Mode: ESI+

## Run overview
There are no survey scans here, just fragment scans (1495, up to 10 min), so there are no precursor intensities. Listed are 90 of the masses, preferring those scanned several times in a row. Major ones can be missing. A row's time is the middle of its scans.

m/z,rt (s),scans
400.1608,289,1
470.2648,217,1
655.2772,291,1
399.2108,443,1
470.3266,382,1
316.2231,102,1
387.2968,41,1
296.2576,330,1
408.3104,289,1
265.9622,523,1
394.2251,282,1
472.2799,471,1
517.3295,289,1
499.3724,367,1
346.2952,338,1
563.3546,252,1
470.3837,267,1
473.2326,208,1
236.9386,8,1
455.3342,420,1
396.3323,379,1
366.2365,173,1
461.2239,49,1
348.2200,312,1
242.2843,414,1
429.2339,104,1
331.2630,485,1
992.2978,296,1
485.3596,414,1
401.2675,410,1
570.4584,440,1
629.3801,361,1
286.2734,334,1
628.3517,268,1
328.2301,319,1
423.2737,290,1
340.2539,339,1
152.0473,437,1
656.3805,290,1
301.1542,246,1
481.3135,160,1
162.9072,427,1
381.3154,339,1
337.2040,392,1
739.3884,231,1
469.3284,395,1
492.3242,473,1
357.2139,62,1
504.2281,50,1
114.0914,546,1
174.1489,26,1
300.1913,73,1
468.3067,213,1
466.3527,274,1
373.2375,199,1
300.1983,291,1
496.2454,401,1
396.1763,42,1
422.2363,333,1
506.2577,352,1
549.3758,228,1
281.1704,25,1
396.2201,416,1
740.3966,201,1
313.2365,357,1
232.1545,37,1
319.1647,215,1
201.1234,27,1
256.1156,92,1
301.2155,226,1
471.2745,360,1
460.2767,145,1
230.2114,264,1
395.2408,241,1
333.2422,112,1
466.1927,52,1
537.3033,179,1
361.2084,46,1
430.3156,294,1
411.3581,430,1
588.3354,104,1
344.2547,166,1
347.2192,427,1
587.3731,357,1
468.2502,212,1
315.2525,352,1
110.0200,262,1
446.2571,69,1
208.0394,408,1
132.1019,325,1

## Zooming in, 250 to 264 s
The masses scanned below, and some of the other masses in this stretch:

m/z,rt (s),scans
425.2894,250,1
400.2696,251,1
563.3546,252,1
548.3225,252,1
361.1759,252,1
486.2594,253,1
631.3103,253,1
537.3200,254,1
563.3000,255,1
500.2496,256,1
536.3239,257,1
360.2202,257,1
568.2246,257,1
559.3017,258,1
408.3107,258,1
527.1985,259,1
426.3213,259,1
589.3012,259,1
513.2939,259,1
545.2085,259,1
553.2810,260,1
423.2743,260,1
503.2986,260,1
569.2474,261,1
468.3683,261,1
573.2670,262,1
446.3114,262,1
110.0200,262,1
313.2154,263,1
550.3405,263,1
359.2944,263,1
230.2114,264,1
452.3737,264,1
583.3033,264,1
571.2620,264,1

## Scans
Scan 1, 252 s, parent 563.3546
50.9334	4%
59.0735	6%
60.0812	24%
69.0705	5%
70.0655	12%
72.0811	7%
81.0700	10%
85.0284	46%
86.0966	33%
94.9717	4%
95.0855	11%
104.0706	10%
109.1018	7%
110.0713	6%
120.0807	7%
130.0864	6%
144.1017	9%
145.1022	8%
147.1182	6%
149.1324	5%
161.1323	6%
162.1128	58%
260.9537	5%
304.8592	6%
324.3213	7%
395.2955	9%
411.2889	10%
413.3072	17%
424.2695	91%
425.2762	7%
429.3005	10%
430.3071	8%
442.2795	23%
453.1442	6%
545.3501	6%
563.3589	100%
Low-mass fragments fit 162.1128 C7H16NO3+, 161.1323 C12H17+, 149.1324 C11H17+, 144.1017 C7H14NO2+, 130.0864 C6H12NO2+, 120.0807 C8H10N+, 110.0713 C5H8N3+, 109.1018 C8H13+, 104.0706 C4H10NO2+, 95.0855 C7H11+, 86.0966 C5H12N+, 85.0284 C4H5O2+, 81.0700 C6H9+, 72.0811 C4H10N+, 70.0655 C4H8N+, 69.0705 C5H9+, 60.0812 C3H10N+. Candidate ion formulas, none certain: C28H47N6O6+ 0.20.

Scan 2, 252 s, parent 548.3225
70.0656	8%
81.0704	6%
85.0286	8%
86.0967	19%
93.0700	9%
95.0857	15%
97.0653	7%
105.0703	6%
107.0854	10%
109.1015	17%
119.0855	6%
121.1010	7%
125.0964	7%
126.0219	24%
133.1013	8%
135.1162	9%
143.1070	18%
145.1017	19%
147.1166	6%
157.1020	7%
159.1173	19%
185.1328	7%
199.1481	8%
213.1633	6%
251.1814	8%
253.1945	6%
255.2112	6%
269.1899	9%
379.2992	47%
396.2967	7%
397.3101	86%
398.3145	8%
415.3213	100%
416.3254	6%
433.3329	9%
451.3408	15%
Composition C27H50NO8S+; not identified further.

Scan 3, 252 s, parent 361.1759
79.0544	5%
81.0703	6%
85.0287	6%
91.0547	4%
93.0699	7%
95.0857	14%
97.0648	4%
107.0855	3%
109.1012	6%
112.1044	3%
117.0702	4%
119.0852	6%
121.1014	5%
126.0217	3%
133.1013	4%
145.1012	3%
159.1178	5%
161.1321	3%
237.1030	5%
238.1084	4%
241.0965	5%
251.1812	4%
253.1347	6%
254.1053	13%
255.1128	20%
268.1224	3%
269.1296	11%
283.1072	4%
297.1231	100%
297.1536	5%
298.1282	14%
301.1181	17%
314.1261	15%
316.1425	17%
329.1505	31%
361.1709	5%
Likely formula C19H24N2O5 ([M+H]+, ion C19H25N2O5+).
Peaks: 79.0544 C6H7+; 81.0703 C6H9+; 85.0287 C4H5O2+; 93.0699 C7H9+; 95.0857 C7H11+; 109.1012 C8H13+; 117.0702 C9H9+; 119.0852 C9H11+; 121.1014 C9H13+; 133.1013 C10H13+; 159.1178 C12H15+; 241.0965 C14H13N2O2+; 253.1347 C16H17N2O+; 254.1053 C15H14N2O2+•; 255.1128 C15H15N2O2+; 269.1296 C16H17N2O2+ loss of C3H8O3; 283.1072 C16H15N2O3+; 297.1231 C17H17N2O3+; 301.1181 C16H17N2O4+ loss of C3H8O; 314.1261 C17H18N2O4+•; 316.1425 C17H20N2O4+•; 329.1505 C18H21N2O4+ loss of CH4O

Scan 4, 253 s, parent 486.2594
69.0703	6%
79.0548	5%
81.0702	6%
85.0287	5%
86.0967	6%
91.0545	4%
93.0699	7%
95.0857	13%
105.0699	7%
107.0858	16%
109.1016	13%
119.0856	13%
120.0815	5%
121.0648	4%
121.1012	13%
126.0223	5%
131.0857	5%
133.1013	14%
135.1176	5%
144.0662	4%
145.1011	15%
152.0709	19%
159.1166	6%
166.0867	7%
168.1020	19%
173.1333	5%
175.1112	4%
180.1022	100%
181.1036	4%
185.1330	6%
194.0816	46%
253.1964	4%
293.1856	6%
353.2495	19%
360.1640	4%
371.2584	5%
Likely formula C26H35N3O6 ([M+H]+, ion C26H36N3O6+). A better scan would help confirm this.
Peaks: 69.0703 C5H9+; 79.0548 C6H7+; 81.0702 C6H9+; 85.0287 C4H5O2+; 86.0967 C5H12N+; 91.0545 C7H7+; 93.0699 C7H9+; 95.0857 C7H11+; 105.0699 C8H9+; 107.0858 C8H11+; 109.1016 C8H13+; 119.0856 C9H11+; 120.0815 C8H10N+; 121.0648 C8H9O+; 121.1012 C9H13+; 131.0857 C10H11+; 133.1013 C10H13+; 135.1176 C10H15+; 144.0662 C6H10NO3+; 145.1011 C11H13+; 152.0709 C8H10NO2+; 159.1166 C12H15+; 166.0867 C9H12NO2+; 168.1020 C9H14NO2+; 173.1333 C13H17+; 175.1112 C12H15O+; 180.1022 C10H14NO2+; 185.1330 C14H17+; 194.0816 C10H12NO3+; 293.1856 C16H25N2O3+; 371.2584 C24H35O3+

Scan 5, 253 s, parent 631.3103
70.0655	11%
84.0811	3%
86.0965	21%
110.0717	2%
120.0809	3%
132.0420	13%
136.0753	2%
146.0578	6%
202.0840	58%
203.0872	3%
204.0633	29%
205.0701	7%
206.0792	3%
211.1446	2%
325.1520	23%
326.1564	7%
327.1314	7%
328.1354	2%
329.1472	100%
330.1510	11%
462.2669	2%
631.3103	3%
Ion formula probably C33H44N4NaO7+.
Ranked candidates for C33H44N4O7 [M+Na]+: CCC1=C(C)C(Cc2[nH]c(Cc3[nH]c(CC4NC(=O)C(C)=C4CCO)c(C)c3CCC(=O)O)c(CCC(=O)O)c2C)NC1=O (25%); other (75%)
Peaks: 70.0655 C4H8N+; 86.0965 C5H12N+; 132.0420 C6H7NNaO+; 146.0578 C7H9NNaO+; 202.0840 C10H13NNaO2+; 204.0633 C9H11NNaO3+; 631.3103 C33H44N4NaO7+ precursor

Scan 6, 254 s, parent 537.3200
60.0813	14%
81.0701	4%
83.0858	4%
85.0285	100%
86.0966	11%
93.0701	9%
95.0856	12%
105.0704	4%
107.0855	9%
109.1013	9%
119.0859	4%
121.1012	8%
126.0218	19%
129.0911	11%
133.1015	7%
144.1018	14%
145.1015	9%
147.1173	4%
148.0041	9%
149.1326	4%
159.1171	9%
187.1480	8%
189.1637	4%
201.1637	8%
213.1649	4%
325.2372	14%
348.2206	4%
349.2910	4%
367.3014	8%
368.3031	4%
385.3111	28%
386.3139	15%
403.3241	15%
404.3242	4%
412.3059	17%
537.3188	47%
Likely formula C25H48N2O8S ([M+H]+, ion C25H49N2O8S+).
Ranked candidates for C25H48N2O8S [M+H]+: C[N+](C)(C)CC(CC(=O)[O-])OC(=O)CCCCCCCCCCCCCCC(=O)NCCS(=O)(=O)O (in silico) (21%); other (79%)
Peaks: 60.0813 C3H10N+; 81.0701 C6H9+; 83.0858 C6H11+; 85.0285 C4H5O2+; 86.0966 C5H12N+; 93.0701 C7H9+; 95.0856 C7H11+; 107.0855 C8H11+; 109.1013 C8H13+; 119.0859 C9H11+; 121.1012 C9H13+; 126.0218 C2H8NO3S+; 129.0911 C7H13O2+; 133.1015 C10H13+; 144.1018 C7H14NO2+; 145.1015 C11H13+; 149.1326 C11H17+; 159.1171 C12H15+; 187.1480 C14H19+; 201.1637 C15H21+; 325.2372 C19H33O4+; 348.2206 C17H34NO4S+; 403.3241 C23H47O3S+; 412.3059 C23H42NO5+; 537.3188 C25H49N2O8S+ precursor

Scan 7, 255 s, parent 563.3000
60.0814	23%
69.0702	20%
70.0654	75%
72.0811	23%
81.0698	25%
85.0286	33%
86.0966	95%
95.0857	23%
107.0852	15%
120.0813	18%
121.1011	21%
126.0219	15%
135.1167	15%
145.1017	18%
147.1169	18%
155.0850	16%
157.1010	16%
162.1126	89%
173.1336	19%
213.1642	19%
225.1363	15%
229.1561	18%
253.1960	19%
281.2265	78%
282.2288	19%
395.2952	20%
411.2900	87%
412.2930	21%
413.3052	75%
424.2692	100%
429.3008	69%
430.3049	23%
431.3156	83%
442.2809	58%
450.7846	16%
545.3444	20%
Low-mass fragments fit 162.1126 C7H16NO3+, 157.1010 C12H13+, 155.0850 C12H11+, 147.1169 C11H15+, 145.1017 C11H13+, 135.1167 C10H15+, 121.1011 C9H13+, 120.0813 C8H10N+, 107.0852 C8H11+, 95.0857 C7H11+, 86.0966 C5H12N+, 85.0286 C4H5O2+, 81.0698 C6H9+, 72.0811 C4H10N+, 70.0654 C4H8N+, 69.0702 C5H9+, 60.0814 C3H10N+.

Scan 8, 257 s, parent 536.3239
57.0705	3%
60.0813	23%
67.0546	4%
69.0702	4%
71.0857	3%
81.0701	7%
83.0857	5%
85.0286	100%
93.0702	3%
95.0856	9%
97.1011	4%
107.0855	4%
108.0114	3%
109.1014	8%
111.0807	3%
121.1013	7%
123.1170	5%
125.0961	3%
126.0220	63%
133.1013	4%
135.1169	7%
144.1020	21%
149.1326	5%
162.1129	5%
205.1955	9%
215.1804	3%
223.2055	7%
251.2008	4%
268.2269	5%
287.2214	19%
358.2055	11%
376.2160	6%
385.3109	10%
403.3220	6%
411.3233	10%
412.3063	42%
Ion formula probably C26H50NO8S+. A better scan would help confirm this.
Peaks: 69.0702 C5H9+; 81.0701 C6H9+; 83.0857 C6H11+; 85.0286 C4H5O2+; 95.0856 C7H11+; 109.1014 C8H13+; 121.1013 C9H13+; 123.1170 C9H15+; 135.1169 C10H15+; 149.1326 C11H17+; 162.1129 C7H16NO3+; 205.1955 C15H25+; 223.2055 C15H27O+; 268.2269 C16H30NO2+; 287.2214 C16H31O4+; 358.2055 C18H32NO4S+; 376.2160 C18H34NO5S+; 412.3063 C23H42NO5+

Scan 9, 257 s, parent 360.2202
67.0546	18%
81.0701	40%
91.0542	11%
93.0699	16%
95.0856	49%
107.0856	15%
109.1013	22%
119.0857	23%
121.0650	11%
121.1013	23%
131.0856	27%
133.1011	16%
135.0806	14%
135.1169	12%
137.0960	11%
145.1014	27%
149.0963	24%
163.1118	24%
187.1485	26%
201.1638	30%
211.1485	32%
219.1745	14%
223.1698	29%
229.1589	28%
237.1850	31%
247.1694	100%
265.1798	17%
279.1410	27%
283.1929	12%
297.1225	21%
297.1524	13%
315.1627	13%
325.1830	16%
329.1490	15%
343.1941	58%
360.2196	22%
Ion formula probably C18H34NO4S+.
Peaks: 67.0546 C5H7+; 81.0701 C6H9+; 91.0542 C7H7+; 93.0699 C7H9+; 95.0856 C7H11+; 107.0856 C8H11+; 109.1013 C8H13+; 119.0857 C9H11+; 121.0650 C8H9O+; 121.1013 C9H13+; 131.0856 C10H11+; 133.1011 C10H13+; 135.0806 C9H11O+; 135.1169 C10H15+; 137.0960 C9H13O+; 145.1014 C11H13+; 149.0963 C10H13O+; 163.1118 C11H15O+; 187.1485 C14H19+; 201.1638 C15H21+; 211.1485 C16H19+; 219.1745 C15H23O+; 223.1698 C14H23O2+; 229.1589 C16H21O+; 237.1850 C15H25O2+; 247.1694 C16H23O2+; 265.1798 C16H25O3+; 279.1410 C16H23O2S+; 297.1524 C16H25O3S+; 315.1627 C16H27O4S+ loss of C2H7N; 325.1830 C18H29O3S+ loss of H2O + NH3; 343.1941 C18H31O4S+ loss of NH3; 360.2196 C18H34NO4S+ precursor

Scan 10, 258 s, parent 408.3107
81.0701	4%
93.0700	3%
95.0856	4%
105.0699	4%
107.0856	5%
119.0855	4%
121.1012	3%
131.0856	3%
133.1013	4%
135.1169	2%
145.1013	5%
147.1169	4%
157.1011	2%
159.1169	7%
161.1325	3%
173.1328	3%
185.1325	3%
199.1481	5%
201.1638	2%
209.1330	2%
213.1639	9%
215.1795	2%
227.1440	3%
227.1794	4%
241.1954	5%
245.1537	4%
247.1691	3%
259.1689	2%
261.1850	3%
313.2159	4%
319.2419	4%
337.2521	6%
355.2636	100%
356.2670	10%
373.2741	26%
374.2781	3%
Tentatively 7alpha-hydroxy-3-oxo-5beta-cholan-24-oate, CC(CCC(=O)O)C1CCC2C3C(O)CC4CC(=O)CCC4(C)C3CCC12C or a related isomer (C24H38O4, [M+NH4]+).
Peaks: 107.0856 C8H11+; 119.0855 C9H11+; 145.1013 C11H13+; 147.1169 C11H15+; 159.1169 C12H15+; 199.1481 C15H19+; 213.1639 C16H21+; 319.2419 C24H31+; 337.2521 C24H33O+; 355.2636 C24H35O2+ loss of 2 H2O + NH3; 373.2741 C24H37O3+ loss of H2O + NH3

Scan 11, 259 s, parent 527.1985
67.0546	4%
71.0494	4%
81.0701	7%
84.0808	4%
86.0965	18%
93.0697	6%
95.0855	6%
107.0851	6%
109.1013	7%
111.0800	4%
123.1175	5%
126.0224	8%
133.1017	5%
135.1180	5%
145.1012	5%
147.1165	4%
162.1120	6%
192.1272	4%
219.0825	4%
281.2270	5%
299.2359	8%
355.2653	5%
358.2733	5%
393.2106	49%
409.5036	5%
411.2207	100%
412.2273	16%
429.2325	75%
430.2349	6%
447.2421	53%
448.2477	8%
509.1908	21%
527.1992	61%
Mass differences fit SO3 to 447.2421. Low-mass fragments fit 123.1175 C9H15+, 109.1013 C8H13+, 107.0851 C8H11+, 95.0855 C7H11+, 93.0697 C7H9+, 86.0965 C5H12N+, 81.0701 C6H9+. Candidate ion formulas, none certain: C31H31N2O4S+ 0.18; C23H35N4O6S2+ 0.14.

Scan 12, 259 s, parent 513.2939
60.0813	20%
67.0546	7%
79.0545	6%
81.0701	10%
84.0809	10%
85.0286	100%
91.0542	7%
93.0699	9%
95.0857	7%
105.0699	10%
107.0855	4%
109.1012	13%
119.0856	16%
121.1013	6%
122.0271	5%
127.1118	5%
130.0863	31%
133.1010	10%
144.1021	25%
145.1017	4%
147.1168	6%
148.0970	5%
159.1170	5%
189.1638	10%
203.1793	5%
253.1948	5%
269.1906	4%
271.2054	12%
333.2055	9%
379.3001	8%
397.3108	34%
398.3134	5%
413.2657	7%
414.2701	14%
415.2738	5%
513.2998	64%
Low-mass fragments fit 159.1170 C12H15+, 148.0970 C6H14NO3+, 147.1168 C11H15+, 144.1021 C7H14NO2+, 133.1010 C10H13+, 130.0863 C6H12NO2+, 127.1118 C8H15O+, 121.1013 C9H13+, 119.0856 C9H11+, 109.1012 C8H13+, 105.0699 C8H9+, 95.0857 C7H11+, 93.0699 C7H9+, 91.0542 C7H7+, 85.0286 C4H5O2+, 84.0809 C5H10N+, 81.0701 C6H9+, 79.0545 C6H7+, 67.0546 C5H7+, 60.0813 C3H10N+.

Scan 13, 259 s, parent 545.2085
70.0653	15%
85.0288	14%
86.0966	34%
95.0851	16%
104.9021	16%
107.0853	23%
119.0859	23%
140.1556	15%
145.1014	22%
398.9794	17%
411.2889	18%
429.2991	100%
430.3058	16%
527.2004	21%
Low-mass fragments fit 145.1014 C11H13+, 119.0859 C9H11+, 107.0853 C8H11+, 95.0851 C7H11+, 86.0966 C5H12N+, 85.0288 C4H5O2+, 70.0653 C4H8N+.

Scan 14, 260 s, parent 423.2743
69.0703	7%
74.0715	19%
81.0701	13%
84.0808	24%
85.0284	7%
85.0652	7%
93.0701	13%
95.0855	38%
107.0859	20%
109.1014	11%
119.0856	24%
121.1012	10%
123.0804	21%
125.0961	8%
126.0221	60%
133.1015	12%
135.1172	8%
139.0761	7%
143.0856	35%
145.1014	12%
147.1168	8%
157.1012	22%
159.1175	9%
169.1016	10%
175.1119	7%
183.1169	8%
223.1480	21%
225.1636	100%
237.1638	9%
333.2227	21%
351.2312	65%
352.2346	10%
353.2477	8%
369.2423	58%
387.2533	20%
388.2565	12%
Mass differences fit 2 H2O to 387.2533, 3 H2O to 369.2423. Low-mass fragments fit 169.1016 C13H13+, 159.1175 C12H15+, 157.1012 C12H13+, 147.1168 C11H15+, 145.1014 C11H13+, 143.0856 C11H11+, 139.0761 C8H11O2+, 135.1172 C10H15+, 133.1015 C10H13+, 125.0961 C8H13O+, 123.0804 C8H11O+, 121.1012 C9H13+, 119.0856 C9H11+, 109.1014 C8H13+, 107.0859 C8H11+, 95.0855 C7H11+, 93.0701 C7H9+, 85.0652 C5H9O+, 85.0284 C4H5O2+, 84.0808 C5H10N+, 81.0701 C6H9+, 74.0715 C2H8N3+, 69.0703 C5H9+.

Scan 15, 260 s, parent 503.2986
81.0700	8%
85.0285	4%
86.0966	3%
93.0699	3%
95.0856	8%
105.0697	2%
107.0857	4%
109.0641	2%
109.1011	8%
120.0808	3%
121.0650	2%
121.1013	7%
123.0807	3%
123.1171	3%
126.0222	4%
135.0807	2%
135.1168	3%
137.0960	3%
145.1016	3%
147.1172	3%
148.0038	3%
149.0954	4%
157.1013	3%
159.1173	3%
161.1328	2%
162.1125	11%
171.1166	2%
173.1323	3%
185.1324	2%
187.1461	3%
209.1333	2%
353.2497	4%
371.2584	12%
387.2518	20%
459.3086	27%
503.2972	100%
Mass differences fit CO2 to 459.3086. Low-mass fragments fit 173.1323 C13H17+, 171.1166 C13H15+, 162.1125 C7H16NO3+, 161.1328 C12H17+, 159.1173 C12H15+, 157.1013 C12H13+, 147.1172 C11H15+, 145.1016 C11H13+, 137.0960 C9H13O+, 135.1168 C10H15+, 135.0807 C9H11O+, 123.1171 C9H15+, 123.0807 C8H11O+, 121.1013 C9H13+, 121.0650 C8H9O+, 120.0808 C8H10N+, 109.1011 C8H13+, 107.0857 C8H11+, 105.0697 C8H9+, 95.0856 C7H11+, 93.0699 C7H9+, 86.0966 C5H12N+, 85.0285 C4H5O2+, 81.0700 C6H9+.

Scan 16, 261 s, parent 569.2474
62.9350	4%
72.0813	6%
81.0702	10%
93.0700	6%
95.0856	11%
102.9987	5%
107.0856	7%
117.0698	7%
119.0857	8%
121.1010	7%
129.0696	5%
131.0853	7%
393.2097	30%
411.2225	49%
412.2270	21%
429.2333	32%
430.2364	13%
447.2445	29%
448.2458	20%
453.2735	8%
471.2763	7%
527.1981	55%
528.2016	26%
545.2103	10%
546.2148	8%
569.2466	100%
Low-mass fragments fit 131.0853 C10H11+, 129.0696 C10H9+, 121.1010 C9H13+, 119.0857 C9H11+, 117.0698 C9H9+, 107.0856 C8H11+, 95.0856 C7H11+, 93.0700 C7H9+, 81.0702 C6H9+, 72.0813 C4H10N+.

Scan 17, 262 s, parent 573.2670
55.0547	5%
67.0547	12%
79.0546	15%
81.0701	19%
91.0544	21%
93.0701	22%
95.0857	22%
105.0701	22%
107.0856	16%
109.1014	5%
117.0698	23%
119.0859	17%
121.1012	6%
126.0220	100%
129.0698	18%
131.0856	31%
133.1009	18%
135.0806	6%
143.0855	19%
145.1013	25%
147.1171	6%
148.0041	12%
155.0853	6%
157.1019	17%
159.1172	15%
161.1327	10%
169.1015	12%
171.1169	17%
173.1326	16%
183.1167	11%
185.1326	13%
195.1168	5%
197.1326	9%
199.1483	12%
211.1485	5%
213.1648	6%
Low-mass fragments fit 173.1326 C13H17+, 171.1169 C13H15+, 169.1015 C13H13+, 161.1327 C12H17+, 159.1172 C12H15+, 157.1019 C12H13+, 155.0853 C12H11+, 147.1171 C11H15+, 145.1013 C11H13+, 143.0855 C11H11+, 135.0806 C9H11O+, 133.1009 C10H13+, 131.0856 C10H11+, 129.0698 C10H9+, 121.1012 C9H13+, 119.0859 C9H11+, 117.0698 C9H9+, 109.1014 C8H13+, 107.0856 C8H11+, 105.0701 C8H9+, 95.0857 C7H11+, 93.0701 C7H9+, 91.0544 C7H7+, 81.0701 C6H9+, 79.0546 C6H7+, 67.0547 C5H7+. Candidate ion formulas, none certain: C26H41N2O12+ 0.15.

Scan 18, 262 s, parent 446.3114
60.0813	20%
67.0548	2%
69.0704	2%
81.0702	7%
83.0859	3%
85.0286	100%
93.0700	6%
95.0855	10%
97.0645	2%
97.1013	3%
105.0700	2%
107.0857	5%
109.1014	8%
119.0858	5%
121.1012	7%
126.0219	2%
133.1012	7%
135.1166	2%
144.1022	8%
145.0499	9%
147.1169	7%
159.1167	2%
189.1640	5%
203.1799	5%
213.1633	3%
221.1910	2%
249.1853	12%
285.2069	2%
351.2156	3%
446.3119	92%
A weak lead: CAR 16:1;O3, C23H43NO7, [M+H]+.
Peaks: 60.0813 C3H10N+; 81.0702 C6H9+; 85.0286 C4H5O2+; 93.0700 C7H9+; 95.0855 C7H11+; 107.0857 C8H11+; 109.1014 C8H13+; 119.0858 C9H11+; 121.1012 C9H13+; 133.1012 C10H13+; 144.1022 C7H14NO2+; 145.0499 C6H9O4+; 147.1169 C11H15+; 189.1640 C14H21+; 203.1799 C15H23+; 446.3119 C23H44NO7+ precursor

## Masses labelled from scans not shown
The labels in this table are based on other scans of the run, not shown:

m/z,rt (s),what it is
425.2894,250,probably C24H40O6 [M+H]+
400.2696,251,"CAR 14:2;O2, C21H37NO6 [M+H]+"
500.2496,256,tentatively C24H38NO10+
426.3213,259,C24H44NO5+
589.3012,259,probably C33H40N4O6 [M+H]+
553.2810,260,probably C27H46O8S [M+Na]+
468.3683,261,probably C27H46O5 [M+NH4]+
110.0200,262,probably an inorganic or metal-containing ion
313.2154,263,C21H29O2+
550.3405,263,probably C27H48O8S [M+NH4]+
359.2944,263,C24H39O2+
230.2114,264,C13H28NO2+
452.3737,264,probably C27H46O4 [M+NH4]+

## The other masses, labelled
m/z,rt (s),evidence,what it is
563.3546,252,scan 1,unknown
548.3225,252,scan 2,probably C27H50NO8S+
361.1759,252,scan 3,probably C19H24N2O5 [M+H]+
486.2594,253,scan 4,probably C26H35N3O6 [M+H]+
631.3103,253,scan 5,tentatively C33H44N4NaO7+
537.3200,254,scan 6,probably C25H48N2O8S [M+H]+
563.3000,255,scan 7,unknown
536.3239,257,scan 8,tentatively C26H50NO8S+
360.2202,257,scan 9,tentatively C18H34NO4S+
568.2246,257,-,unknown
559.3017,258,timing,probably [M+Na]+ of the molecule that gives 537.3200 (C25H48N2O8S)
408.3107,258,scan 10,"tentatively 7alpha-hydroxy-3-oxo-5beta-cholan-24-oate or an isomer, C24H38O4 [M+NH4]+"
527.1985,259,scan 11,unknown
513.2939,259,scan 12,unknown
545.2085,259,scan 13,unknown
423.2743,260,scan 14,unknown
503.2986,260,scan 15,unknown
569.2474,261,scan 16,unknown
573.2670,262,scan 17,unknown
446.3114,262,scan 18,"tentatively CAR 16:1;O3, C23H43NO7 [M+H]+"
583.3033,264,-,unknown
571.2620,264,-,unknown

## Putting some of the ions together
- At 254 s, 2 masses probably come from one molecule, C25H48N2O8S: 537.3200 [M+H]+ and 559.3017 [M+Na]+.